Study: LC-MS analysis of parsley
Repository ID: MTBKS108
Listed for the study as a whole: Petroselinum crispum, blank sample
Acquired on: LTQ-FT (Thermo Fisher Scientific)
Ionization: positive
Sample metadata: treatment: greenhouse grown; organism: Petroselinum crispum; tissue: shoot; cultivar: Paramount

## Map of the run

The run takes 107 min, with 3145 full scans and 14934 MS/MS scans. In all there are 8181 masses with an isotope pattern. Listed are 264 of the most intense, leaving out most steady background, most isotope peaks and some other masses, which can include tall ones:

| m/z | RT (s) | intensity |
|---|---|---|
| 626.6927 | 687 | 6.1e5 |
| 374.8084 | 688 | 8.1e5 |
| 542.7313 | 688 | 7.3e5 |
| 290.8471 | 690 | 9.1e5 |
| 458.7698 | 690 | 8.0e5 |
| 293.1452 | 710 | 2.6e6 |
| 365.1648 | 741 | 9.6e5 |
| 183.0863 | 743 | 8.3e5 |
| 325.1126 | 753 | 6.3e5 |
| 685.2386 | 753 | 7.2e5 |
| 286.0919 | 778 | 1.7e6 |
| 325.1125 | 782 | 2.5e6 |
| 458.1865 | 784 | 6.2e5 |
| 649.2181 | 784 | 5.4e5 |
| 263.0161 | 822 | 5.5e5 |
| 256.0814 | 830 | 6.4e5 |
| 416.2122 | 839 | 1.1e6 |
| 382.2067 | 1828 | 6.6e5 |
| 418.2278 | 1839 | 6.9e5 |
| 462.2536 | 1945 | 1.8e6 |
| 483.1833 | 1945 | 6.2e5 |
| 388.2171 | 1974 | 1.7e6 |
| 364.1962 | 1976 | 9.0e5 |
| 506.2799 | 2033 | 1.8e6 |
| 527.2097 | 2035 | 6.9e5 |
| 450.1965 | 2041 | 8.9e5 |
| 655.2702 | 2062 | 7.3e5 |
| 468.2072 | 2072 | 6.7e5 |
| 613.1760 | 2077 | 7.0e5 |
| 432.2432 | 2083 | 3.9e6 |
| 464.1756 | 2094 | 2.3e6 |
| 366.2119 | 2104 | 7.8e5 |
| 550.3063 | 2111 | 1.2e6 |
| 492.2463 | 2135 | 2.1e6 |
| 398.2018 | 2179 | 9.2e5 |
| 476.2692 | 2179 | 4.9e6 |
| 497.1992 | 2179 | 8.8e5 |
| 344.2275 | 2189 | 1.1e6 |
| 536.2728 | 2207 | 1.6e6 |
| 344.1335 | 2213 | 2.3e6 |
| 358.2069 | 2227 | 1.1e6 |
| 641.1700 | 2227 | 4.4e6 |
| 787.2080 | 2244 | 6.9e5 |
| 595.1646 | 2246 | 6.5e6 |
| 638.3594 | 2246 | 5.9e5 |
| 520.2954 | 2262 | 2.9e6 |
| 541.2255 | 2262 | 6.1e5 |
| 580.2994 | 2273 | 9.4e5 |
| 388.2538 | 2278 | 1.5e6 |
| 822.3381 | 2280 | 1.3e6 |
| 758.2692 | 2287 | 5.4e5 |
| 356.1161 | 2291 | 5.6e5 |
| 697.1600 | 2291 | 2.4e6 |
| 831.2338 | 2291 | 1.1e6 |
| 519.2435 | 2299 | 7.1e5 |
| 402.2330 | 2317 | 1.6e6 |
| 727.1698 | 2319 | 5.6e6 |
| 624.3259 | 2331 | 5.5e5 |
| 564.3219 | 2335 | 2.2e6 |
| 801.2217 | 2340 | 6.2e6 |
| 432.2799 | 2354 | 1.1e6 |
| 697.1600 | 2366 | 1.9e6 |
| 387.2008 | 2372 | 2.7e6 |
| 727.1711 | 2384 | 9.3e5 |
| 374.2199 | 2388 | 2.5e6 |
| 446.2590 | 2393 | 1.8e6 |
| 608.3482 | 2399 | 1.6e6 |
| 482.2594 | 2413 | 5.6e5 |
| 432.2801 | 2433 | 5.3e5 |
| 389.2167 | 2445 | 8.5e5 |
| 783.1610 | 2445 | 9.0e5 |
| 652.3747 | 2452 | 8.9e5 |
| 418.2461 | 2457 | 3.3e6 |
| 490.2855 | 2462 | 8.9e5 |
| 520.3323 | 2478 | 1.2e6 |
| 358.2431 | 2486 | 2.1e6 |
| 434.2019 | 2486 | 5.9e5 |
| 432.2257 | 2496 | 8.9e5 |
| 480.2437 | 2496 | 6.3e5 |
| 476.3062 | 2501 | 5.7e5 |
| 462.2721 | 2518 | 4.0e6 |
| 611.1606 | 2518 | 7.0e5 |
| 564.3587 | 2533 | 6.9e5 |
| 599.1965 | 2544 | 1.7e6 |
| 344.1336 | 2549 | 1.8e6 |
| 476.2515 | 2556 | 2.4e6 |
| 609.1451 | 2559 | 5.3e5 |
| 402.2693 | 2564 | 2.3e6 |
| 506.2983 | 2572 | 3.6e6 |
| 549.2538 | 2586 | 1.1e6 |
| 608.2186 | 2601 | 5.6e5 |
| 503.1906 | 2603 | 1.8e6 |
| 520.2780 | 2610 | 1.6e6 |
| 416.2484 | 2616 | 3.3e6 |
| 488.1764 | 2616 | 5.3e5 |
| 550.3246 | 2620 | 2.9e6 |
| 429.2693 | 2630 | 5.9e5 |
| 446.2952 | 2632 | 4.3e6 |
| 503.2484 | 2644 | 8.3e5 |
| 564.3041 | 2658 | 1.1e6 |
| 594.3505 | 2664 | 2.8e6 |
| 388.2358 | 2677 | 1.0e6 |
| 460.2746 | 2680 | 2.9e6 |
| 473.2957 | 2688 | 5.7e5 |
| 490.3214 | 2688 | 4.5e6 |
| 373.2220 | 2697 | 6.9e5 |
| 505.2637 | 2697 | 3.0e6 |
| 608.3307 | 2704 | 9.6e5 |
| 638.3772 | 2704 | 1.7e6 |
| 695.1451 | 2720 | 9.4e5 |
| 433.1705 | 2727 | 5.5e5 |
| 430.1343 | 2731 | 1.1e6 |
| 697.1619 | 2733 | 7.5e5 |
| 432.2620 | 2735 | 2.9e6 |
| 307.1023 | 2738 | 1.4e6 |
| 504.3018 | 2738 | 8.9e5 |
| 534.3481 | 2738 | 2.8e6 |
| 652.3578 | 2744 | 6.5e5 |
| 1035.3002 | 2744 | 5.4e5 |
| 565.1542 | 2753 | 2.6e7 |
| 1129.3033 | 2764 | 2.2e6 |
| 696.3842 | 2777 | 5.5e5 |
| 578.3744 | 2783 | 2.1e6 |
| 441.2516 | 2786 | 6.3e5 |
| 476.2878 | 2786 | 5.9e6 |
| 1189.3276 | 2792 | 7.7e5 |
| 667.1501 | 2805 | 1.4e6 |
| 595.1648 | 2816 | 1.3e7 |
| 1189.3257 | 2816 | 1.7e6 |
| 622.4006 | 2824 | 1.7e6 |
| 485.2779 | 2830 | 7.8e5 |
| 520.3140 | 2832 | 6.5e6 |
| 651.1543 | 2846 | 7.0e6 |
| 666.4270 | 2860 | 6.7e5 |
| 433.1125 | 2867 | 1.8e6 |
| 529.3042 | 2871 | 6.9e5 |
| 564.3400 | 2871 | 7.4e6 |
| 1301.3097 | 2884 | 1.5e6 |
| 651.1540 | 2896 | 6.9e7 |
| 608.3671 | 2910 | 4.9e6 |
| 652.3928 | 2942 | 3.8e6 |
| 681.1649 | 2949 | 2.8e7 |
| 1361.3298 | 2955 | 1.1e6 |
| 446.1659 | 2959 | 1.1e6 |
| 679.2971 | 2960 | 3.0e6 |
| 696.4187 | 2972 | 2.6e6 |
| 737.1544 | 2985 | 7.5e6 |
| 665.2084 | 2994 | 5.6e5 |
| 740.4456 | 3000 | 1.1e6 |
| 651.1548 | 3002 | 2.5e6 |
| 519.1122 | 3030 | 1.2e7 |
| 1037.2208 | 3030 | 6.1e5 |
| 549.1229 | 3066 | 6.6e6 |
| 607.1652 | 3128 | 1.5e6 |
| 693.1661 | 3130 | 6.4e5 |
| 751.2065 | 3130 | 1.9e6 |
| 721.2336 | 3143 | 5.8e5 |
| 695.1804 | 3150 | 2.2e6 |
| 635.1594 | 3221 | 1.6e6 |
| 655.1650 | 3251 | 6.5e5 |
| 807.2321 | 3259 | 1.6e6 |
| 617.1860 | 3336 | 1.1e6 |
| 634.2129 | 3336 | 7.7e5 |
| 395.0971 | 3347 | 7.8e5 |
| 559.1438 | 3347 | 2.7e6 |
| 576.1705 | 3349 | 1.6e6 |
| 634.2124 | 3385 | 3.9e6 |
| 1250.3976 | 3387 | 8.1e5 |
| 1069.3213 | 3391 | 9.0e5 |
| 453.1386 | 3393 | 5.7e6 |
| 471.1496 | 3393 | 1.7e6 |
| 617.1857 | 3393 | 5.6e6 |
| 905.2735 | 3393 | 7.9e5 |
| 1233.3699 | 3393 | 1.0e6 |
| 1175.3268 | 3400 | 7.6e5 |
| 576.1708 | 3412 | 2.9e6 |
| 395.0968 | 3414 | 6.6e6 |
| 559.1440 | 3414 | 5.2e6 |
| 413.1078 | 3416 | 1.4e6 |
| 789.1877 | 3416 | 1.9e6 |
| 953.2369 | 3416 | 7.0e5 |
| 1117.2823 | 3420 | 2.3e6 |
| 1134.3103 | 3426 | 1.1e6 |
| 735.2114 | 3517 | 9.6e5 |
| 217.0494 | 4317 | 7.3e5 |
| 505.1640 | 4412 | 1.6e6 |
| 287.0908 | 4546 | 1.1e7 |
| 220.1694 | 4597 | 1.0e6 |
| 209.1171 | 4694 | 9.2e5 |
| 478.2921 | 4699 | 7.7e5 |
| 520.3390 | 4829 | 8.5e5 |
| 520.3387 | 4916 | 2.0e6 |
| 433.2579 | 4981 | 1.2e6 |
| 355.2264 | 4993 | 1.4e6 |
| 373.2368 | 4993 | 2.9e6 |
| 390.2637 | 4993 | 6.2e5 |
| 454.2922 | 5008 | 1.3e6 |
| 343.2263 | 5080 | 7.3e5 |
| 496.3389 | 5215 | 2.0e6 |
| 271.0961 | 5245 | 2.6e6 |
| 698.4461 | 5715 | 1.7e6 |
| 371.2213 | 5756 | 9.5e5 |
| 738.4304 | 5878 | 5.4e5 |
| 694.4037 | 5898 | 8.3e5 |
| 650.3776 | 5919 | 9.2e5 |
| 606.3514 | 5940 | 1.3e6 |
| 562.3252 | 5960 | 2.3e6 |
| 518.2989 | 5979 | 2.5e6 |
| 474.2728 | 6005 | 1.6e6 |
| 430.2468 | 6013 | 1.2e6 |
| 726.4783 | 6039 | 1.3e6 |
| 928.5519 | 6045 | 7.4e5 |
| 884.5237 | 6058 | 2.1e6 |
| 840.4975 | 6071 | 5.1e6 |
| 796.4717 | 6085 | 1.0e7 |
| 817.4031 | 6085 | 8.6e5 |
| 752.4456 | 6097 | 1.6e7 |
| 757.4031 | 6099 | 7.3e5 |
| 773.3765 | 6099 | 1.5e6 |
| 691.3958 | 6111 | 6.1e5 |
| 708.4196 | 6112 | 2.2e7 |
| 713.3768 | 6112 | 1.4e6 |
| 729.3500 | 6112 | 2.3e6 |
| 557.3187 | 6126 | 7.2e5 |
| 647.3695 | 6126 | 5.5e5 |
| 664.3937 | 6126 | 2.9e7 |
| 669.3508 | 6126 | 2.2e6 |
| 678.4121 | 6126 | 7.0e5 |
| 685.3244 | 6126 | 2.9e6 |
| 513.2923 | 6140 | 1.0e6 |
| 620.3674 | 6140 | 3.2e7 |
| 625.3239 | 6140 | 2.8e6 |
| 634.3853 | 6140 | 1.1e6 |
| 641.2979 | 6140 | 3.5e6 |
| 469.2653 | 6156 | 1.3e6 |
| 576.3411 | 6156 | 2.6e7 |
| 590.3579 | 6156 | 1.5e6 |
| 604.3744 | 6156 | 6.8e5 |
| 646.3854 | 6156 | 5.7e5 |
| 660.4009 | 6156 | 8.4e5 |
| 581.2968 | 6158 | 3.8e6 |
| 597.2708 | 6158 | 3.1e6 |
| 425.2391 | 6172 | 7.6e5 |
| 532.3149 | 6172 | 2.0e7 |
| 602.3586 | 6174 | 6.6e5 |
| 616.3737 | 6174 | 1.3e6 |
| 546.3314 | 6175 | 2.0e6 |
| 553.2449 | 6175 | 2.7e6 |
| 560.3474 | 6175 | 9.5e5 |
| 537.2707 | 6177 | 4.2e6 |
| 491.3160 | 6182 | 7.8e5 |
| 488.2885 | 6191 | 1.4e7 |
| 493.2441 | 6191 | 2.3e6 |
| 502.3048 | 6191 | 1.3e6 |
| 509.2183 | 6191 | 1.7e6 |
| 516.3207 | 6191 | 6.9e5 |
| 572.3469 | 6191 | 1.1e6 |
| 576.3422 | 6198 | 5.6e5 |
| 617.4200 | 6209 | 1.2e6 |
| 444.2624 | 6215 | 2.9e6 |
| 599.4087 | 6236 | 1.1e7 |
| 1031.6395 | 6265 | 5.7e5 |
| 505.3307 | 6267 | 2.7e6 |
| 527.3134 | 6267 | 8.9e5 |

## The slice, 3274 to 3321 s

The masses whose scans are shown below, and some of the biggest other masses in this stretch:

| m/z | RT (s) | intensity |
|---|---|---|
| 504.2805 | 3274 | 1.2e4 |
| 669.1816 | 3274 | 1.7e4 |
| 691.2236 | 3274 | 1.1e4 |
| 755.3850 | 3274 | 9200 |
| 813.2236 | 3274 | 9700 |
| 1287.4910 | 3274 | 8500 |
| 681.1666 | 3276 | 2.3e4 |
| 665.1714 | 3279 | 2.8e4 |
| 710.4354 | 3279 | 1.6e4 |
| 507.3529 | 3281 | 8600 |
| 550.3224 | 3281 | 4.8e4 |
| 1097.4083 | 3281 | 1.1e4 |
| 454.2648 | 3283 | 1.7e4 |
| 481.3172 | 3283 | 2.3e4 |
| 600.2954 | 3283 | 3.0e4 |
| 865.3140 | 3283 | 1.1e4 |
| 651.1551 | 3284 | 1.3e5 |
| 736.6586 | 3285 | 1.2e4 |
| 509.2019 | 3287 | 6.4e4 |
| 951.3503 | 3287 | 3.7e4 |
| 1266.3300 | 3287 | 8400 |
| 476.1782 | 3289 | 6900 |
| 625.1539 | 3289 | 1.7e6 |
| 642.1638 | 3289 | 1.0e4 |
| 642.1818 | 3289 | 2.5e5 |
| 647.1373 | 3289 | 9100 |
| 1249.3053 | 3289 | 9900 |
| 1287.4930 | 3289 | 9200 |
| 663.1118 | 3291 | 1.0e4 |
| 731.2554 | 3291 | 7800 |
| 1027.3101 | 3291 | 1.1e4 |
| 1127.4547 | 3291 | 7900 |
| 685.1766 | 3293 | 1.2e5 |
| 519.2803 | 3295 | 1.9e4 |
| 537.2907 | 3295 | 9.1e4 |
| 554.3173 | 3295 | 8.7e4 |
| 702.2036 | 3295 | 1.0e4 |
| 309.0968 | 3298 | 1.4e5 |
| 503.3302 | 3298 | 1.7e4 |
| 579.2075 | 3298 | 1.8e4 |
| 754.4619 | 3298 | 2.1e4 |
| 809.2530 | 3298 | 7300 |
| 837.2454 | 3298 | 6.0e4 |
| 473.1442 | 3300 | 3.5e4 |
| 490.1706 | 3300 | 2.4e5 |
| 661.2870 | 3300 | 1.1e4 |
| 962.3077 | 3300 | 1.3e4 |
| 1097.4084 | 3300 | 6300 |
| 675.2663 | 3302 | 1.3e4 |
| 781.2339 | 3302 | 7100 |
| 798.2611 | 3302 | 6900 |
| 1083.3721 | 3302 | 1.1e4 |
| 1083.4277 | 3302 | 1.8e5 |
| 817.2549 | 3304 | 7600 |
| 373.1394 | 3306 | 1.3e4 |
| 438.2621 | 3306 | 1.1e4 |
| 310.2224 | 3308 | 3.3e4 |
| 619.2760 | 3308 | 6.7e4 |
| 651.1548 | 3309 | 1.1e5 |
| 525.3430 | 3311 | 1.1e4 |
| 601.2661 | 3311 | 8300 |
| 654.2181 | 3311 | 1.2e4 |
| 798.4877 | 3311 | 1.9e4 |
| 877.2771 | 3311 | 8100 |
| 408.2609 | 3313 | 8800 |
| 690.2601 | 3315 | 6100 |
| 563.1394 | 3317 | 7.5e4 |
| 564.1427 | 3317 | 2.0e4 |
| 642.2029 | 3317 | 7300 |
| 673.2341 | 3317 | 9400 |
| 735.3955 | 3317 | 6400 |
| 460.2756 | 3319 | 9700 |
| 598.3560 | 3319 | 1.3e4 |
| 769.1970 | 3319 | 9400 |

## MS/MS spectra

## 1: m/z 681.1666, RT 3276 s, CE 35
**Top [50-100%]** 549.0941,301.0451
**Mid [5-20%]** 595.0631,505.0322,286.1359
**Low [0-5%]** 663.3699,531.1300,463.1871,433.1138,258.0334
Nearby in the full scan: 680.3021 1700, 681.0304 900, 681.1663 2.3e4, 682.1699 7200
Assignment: Ion formula C30H33O18+; adduct and structure open. A better scan would help confirm this. Much of the strong signal is not assigned to this ion.

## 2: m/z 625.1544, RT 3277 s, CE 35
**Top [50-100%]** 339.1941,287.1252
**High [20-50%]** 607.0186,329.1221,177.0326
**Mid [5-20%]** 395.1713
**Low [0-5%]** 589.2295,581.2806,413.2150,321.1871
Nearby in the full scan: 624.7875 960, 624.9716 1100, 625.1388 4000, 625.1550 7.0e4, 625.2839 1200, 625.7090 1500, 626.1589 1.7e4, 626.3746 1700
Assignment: Best ion formula, uncertain: C31H29O14+. A better scan would help confirm this.

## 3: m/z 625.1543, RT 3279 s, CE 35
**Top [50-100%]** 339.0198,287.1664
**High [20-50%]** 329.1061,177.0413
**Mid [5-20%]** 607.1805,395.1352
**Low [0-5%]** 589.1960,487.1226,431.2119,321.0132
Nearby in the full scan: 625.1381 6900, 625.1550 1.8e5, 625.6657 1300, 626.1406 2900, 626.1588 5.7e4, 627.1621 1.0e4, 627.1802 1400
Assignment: Best ion formula, uncertain: C31H29O14+. A better scan would help confirm this.

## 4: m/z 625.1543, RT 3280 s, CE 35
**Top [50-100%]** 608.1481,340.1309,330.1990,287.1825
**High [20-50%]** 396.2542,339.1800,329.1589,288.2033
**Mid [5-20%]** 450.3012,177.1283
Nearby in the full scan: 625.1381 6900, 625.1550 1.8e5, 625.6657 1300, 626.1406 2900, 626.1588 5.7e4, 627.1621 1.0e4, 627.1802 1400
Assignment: Best ion formula, uncertain: C31H29O14+. A better scan would help confirm this.

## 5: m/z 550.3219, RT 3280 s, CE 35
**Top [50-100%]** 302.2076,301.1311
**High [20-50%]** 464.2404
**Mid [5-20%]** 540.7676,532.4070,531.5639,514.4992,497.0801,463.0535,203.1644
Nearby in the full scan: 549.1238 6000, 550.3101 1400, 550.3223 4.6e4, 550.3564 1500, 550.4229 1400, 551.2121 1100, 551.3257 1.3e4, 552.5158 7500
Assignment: Ranked ion formulas (unconfirmed): C26H48NO11+ 0.46. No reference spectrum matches.

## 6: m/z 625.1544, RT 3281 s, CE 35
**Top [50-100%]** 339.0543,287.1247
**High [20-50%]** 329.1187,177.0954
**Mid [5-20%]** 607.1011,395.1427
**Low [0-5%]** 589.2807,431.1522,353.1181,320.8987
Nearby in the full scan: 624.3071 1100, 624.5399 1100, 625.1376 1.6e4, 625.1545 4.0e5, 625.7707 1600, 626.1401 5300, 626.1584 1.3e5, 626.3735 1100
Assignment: Best ion formula, uncertain: C31H29O14+. A better scan would help confirm this. Much of the strong signal is not assigned to this ion.

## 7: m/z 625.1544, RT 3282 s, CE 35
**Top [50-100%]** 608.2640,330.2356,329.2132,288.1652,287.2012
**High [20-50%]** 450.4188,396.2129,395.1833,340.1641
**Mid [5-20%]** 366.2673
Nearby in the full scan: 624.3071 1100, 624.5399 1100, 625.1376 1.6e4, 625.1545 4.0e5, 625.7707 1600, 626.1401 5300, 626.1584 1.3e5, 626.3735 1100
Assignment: Best ion formula, uncertain: C31H29O14+. A better scan would help confirm this. Much of the strong signal is not assigned to this ion.

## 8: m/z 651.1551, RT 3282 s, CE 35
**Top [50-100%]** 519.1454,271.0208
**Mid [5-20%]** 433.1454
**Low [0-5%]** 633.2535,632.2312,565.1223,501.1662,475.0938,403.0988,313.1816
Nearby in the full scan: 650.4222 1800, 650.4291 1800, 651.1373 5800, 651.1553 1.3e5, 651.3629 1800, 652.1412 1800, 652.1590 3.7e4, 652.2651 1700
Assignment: Ion formula C29H31O17+; adduct and structure open. A better scan would help confirm this. Much of the strong signal is not assigned to this ion.

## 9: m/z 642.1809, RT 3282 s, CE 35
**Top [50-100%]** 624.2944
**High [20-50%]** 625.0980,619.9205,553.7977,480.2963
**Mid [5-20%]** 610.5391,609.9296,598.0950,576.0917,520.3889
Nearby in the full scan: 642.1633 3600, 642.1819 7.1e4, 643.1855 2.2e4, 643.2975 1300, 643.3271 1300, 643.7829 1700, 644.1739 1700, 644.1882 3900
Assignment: Best ion formula, uncertain: C31H32NO14+. Another ion of the same compound would help confirm this. Much of the strong signal is not assigned to this ion.

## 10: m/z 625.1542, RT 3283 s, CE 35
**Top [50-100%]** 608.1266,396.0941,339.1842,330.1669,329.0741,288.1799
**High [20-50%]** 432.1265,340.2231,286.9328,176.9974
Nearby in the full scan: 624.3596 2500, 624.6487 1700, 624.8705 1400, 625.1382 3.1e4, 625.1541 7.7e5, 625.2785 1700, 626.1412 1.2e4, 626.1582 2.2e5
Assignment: Best ion formula, uncertain: C31H29O14+. A better scan would help confirm this. Much of the strong signal is not assigned to this ion.

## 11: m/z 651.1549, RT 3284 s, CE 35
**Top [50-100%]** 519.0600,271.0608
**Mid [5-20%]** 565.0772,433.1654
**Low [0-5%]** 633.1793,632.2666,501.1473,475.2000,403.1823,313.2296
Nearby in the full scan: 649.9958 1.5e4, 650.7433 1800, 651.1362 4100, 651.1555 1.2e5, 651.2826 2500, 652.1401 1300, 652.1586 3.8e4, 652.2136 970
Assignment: Likely formula C29H30O17 ([M+H]+, ion C29H31O17+). A better scan would help confirm this. Confidence 0.77.
Peaks: 519.0600 C19H19O17+; 433.1654 C26H25O6+; 271.0608 C15H11O5+

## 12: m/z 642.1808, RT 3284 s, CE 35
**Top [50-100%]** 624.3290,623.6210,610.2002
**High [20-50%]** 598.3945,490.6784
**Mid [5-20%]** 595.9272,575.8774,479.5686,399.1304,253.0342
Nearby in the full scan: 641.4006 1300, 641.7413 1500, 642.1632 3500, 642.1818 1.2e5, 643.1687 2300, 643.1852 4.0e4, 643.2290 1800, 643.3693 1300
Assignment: Best ion formula, uncertain: C31H32NO14+. Another ion of the same compound would help confirm this. Much of the strong signal is not assigned to this ion.

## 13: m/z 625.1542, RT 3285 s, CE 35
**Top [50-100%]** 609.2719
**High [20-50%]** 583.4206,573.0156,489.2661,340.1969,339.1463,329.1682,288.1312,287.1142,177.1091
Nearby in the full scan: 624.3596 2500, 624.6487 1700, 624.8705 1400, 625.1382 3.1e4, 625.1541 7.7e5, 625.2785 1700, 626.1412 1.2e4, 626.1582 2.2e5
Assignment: Best ion formula, uncertain: C31H29O14+. A better scan would help confirm this. Much of the strong signal is not assigned to this ion.

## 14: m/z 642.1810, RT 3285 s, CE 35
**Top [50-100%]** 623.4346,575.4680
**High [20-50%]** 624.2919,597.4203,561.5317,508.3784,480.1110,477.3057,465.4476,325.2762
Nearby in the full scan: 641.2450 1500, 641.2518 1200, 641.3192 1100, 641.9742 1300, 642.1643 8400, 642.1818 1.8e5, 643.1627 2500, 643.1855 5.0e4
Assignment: Best ion formula, uncertain: C31H32NO14+. Another ion of the same compound would help confirm this. Much of the strong signal is not assigned to this ion.

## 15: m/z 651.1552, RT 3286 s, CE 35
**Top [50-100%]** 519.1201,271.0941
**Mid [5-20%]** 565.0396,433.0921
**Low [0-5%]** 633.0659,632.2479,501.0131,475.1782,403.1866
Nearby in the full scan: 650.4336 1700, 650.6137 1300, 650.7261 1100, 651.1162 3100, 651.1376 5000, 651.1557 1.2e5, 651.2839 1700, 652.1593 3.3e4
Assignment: Ion formula C29H31O17+; adduct and structure open. A better scan would help confirm this.

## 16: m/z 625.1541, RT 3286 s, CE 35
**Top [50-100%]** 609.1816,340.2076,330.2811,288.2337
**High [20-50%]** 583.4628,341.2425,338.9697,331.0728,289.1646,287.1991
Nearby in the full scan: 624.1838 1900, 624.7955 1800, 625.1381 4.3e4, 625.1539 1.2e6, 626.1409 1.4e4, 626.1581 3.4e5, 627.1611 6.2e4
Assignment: Best ion formula, uncertain: C31H29O14+. A better scan would help confirm this. Much of the strong signal is not assigned to this ion.

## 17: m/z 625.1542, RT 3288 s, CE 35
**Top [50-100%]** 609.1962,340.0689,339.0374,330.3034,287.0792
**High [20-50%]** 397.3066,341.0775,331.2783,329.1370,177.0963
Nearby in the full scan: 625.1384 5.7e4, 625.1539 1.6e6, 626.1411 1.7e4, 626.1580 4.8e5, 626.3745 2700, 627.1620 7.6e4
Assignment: Best ion formula, uncertain: C31H29O14+. A better scan would help confirm this. Much of the strong signal is not assigned to this ion.

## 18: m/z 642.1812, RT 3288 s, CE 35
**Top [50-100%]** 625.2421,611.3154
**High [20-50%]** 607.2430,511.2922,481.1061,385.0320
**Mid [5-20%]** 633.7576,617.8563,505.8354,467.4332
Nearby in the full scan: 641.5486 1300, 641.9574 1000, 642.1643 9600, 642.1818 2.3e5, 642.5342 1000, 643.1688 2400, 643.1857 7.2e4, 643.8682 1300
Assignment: Best ion formula, uncertain: C31H32NO14+. Another ion of the same compound would help confirm this. Much of the strong signal is not assigned to this ion.

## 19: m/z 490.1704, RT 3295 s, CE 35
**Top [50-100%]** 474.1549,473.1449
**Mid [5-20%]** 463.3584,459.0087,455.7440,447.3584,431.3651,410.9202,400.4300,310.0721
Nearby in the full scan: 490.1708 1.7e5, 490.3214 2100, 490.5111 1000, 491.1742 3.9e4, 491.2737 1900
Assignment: Best ion formula, uncertain: C24H28NO10+. A better scan would help confirm this. Confidence 0.78.
Peaks: 473.1449 C24H25O10+ (NH3 lost); 310.0721 C17H12NO5+

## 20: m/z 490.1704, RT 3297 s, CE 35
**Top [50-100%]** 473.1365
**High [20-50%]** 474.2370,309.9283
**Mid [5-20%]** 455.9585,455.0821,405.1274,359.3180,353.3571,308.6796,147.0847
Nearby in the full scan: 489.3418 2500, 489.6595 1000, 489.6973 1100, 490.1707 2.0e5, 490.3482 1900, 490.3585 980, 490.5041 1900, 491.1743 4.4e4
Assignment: Best ion formula, uncertain: C24H28NO10+. A better scan would help confirm this. Much of the strong signal is not assigned to this ion.

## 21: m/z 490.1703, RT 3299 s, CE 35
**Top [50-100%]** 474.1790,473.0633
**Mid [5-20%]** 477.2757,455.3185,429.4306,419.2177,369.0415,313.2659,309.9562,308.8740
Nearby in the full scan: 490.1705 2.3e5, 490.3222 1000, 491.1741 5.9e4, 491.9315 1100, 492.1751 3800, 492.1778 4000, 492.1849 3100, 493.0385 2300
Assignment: Best ion formula, uncertain: C24H28NO10+. A better scan would help confirm this. Much of the strong signal is not assigned to this ion.

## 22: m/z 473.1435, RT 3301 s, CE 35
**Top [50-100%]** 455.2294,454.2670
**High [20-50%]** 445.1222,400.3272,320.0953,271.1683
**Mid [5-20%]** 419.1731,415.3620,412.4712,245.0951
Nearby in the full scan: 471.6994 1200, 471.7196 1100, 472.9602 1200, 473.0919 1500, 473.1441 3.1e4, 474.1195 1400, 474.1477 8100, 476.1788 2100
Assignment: Appears at about the same time as scan 19, and the two masses fit one molecule, C24H24O10, as [M+NH4]+ there and [M+H]+ here. The ion is then C24H25O10+.

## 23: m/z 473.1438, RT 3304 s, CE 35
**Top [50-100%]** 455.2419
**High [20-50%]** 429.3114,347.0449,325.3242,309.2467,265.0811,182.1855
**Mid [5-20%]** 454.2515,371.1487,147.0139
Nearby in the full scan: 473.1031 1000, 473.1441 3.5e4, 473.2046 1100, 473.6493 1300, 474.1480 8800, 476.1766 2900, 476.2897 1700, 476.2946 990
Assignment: Comes out with scan 19, and together they fit one molecule, C24H24O10, as [M+NH4]+ there and [M+H]+ here. The ion is then C24H25O10+.

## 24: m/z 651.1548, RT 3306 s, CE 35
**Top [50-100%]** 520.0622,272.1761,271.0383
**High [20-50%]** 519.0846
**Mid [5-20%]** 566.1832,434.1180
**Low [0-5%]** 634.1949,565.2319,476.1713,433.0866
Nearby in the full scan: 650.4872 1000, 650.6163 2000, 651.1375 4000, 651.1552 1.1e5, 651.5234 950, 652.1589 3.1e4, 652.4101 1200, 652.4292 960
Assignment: Ion formula C29H31O17+; adduct and structure open. A better scan would help confirm this. Confidence 0.98.
Peaks: 520.0622 C26H16O12+•; 272.1761 C18H24O2+•

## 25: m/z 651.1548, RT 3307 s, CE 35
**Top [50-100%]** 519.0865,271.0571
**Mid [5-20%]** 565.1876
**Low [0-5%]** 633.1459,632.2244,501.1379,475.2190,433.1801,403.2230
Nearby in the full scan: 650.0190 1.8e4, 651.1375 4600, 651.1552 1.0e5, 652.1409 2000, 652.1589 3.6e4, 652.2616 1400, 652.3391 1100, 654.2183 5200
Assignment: Ion formula C29H31O17+; adduct and structure open. A better scan would help confirm this. Much of the strong signal is not assigned to this ion.

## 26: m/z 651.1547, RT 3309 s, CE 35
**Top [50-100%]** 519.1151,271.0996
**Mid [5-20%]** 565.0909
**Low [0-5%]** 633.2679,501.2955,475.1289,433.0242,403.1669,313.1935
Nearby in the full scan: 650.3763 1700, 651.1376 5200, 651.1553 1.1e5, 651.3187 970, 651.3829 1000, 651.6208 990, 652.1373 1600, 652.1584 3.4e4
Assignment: Ion formula C29H31O17+; adduct and structure open. A better scan would help confirm this. Much of the strong signal is not assigned to this ion.

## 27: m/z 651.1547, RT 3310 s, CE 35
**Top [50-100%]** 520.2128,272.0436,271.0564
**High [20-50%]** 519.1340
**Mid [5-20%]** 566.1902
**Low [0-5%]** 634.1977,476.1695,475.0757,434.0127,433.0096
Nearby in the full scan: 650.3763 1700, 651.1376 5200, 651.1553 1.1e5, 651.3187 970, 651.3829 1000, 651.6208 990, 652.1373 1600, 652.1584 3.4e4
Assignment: Ion formula C29H31O17+; adduct and structure open. A better scan would help confirm this. Much of the strong signal is not assigned to this ion.

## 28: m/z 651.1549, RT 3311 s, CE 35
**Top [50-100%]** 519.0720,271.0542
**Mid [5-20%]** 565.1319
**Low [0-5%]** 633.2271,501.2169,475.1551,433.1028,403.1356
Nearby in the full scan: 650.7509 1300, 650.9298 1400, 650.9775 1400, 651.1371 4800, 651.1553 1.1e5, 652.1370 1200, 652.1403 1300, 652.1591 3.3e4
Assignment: Ion formula C29H31O17+; adduct and structure open. A better scan would help confirm this. Confidence 0.98.

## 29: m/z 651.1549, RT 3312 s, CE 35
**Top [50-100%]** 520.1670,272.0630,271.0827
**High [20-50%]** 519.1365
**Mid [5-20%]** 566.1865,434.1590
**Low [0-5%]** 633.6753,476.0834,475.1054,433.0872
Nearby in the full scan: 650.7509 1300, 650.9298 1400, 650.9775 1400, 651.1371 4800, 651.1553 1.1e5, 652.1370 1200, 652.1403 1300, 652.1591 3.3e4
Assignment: Ion formula C29H31O17+; adduct and structure open. A better scan would help confirm this.

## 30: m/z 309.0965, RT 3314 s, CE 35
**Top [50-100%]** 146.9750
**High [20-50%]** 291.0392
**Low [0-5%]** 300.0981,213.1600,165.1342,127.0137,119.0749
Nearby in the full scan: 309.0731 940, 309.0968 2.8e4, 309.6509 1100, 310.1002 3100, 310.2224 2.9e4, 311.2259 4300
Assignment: Ion formula C15H17O7+; adduct and structure open. A better scan would help confirm this. Much of the strong signal is not assigned to this ion.

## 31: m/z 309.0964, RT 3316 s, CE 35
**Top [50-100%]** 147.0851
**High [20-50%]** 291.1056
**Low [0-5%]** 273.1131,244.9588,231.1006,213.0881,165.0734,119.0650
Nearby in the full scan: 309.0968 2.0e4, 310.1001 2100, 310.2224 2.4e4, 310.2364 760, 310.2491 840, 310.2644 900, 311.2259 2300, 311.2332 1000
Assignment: Ion formula C15H17O7+; adduct and structure open. A better scan would help confirm this.

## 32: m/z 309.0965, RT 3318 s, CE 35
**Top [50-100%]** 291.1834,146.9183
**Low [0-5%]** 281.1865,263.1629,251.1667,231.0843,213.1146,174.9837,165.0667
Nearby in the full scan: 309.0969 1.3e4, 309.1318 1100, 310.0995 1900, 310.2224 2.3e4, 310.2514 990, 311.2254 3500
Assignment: Ion formula C15H17O7+; adduct and structure open. A better scan would help confirm this. Much of the strong signal is not assigned to this ion.

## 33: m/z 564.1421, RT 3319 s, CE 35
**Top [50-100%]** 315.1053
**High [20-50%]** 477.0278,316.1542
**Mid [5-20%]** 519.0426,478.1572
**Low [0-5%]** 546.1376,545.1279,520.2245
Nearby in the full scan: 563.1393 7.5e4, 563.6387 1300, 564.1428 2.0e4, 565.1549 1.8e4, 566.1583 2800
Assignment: Precursor ion composition C26H20F2N7O6+; no structure assigned.
Peaks: 478.1572 C24H20F2N6O3+•

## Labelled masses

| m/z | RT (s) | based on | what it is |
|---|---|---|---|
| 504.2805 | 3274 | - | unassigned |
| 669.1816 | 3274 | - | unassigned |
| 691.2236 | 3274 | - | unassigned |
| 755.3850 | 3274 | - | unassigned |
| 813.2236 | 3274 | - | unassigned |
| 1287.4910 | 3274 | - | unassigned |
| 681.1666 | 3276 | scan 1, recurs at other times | probably C30H33O18+ (the spectrum may be mixed) (perhaps background, or a peak's tail) |
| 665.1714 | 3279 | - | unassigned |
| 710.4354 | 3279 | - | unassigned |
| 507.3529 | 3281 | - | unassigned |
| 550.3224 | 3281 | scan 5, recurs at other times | unassigned (perhaps background, or a peak's tail) |
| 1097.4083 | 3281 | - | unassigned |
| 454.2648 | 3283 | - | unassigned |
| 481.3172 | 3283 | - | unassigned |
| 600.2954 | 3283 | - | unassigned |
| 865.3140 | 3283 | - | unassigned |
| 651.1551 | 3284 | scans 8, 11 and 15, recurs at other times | probably C29H30O17 [M+H]+ (perhaps background, or a peak's tail) |
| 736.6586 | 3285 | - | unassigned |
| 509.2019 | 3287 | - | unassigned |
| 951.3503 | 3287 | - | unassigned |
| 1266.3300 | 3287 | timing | probably [2M+NH4]+ of the molecule that gives 625.1539 (tentatively C31H28O14) |
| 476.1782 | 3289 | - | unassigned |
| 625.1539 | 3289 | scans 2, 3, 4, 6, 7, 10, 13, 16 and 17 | tentatively C31H29O14+, which with 647.1373, 663.1118, 1249.3053 and 1266.3300 fits [M+H]+ of C31H28O14 |
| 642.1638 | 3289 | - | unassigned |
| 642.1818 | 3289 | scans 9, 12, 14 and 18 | tentatively C31H32NO14+ (the spectrum may be mixed) |
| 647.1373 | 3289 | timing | probably [M+Na]+ of the molecule that gives 625.1539 (tentatively C31H28O14) |
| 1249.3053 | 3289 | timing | probably [2M+H]+ of the molecule that gives 625.1539 (tentatively C31H28O14) |
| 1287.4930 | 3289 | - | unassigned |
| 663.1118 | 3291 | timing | probably [M+K]+ of the molecule that gives 625.1539 (tentatively C31H28O14) |
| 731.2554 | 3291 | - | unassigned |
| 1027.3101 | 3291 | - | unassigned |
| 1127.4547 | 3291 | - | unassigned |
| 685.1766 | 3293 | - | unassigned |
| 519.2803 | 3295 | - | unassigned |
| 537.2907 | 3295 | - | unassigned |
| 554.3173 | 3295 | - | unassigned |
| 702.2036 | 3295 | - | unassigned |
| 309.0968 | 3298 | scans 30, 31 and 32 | probably C15H17O7+ (the spectrum may be mixed) |
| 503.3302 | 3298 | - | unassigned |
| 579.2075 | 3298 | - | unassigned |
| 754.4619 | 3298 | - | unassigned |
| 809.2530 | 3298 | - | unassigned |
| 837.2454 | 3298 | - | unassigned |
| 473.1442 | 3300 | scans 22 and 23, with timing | probably [M+H]+ of the molecule that gives 490.1706 (tentatively C24H24O10) |
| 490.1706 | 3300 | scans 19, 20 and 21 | tentatively C24H28NO10+, which with 473.1442 and 962.3077 fits [M+NH4]+ of C24H24O10 |
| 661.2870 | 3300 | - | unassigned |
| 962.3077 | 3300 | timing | probably [2M+NH4]+ of the molecule that gives 490.1706 (tentatively C24H24O10) |
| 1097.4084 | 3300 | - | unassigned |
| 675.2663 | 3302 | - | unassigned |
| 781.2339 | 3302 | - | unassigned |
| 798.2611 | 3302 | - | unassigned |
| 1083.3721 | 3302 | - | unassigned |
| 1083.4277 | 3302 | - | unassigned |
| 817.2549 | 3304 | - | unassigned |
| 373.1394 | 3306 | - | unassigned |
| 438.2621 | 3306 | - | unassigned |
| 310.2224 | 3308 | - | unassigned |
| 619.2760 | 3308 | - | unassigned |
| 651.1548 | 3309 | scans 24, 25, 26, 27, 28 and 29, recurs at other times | probably C29H31O17+ (perhaps background, or a peak's tail) |
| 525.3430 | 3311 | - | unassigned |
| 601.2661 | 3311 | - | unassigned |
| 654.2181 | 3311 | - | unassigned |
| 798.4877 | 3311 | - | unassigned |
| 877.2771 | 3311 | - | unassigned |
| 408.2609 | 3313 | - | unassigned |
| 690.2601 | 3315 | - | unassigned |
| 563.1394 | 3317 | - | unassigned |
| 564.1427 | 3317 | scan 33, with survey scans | probably an isotope peak of 563.1394, and not the ion that its scan alone suggests |
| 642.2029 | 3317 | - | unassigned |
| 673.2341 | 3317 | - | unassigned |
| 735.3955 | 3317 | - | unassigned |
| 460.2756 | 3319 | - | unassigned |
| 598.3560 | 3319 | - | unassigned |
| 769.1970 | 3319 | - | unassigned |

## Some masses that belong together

- At 3289 s, 5 masses probably come from one molecule, C31H28O14: 625.1539 [M+H]+, 647.1373 [M+Na]+, 663.1118 [M+K]+, 1249.3053 [2M+H]+ and 1266.3300 [2M+NH4]+.
- At 3300 s, 3 masses probably come from one molecule, C24H24O10: 490.1706 [M+NH4]+, 473.1442 [M+H]+ and 962.3077 [2M+NH4]+.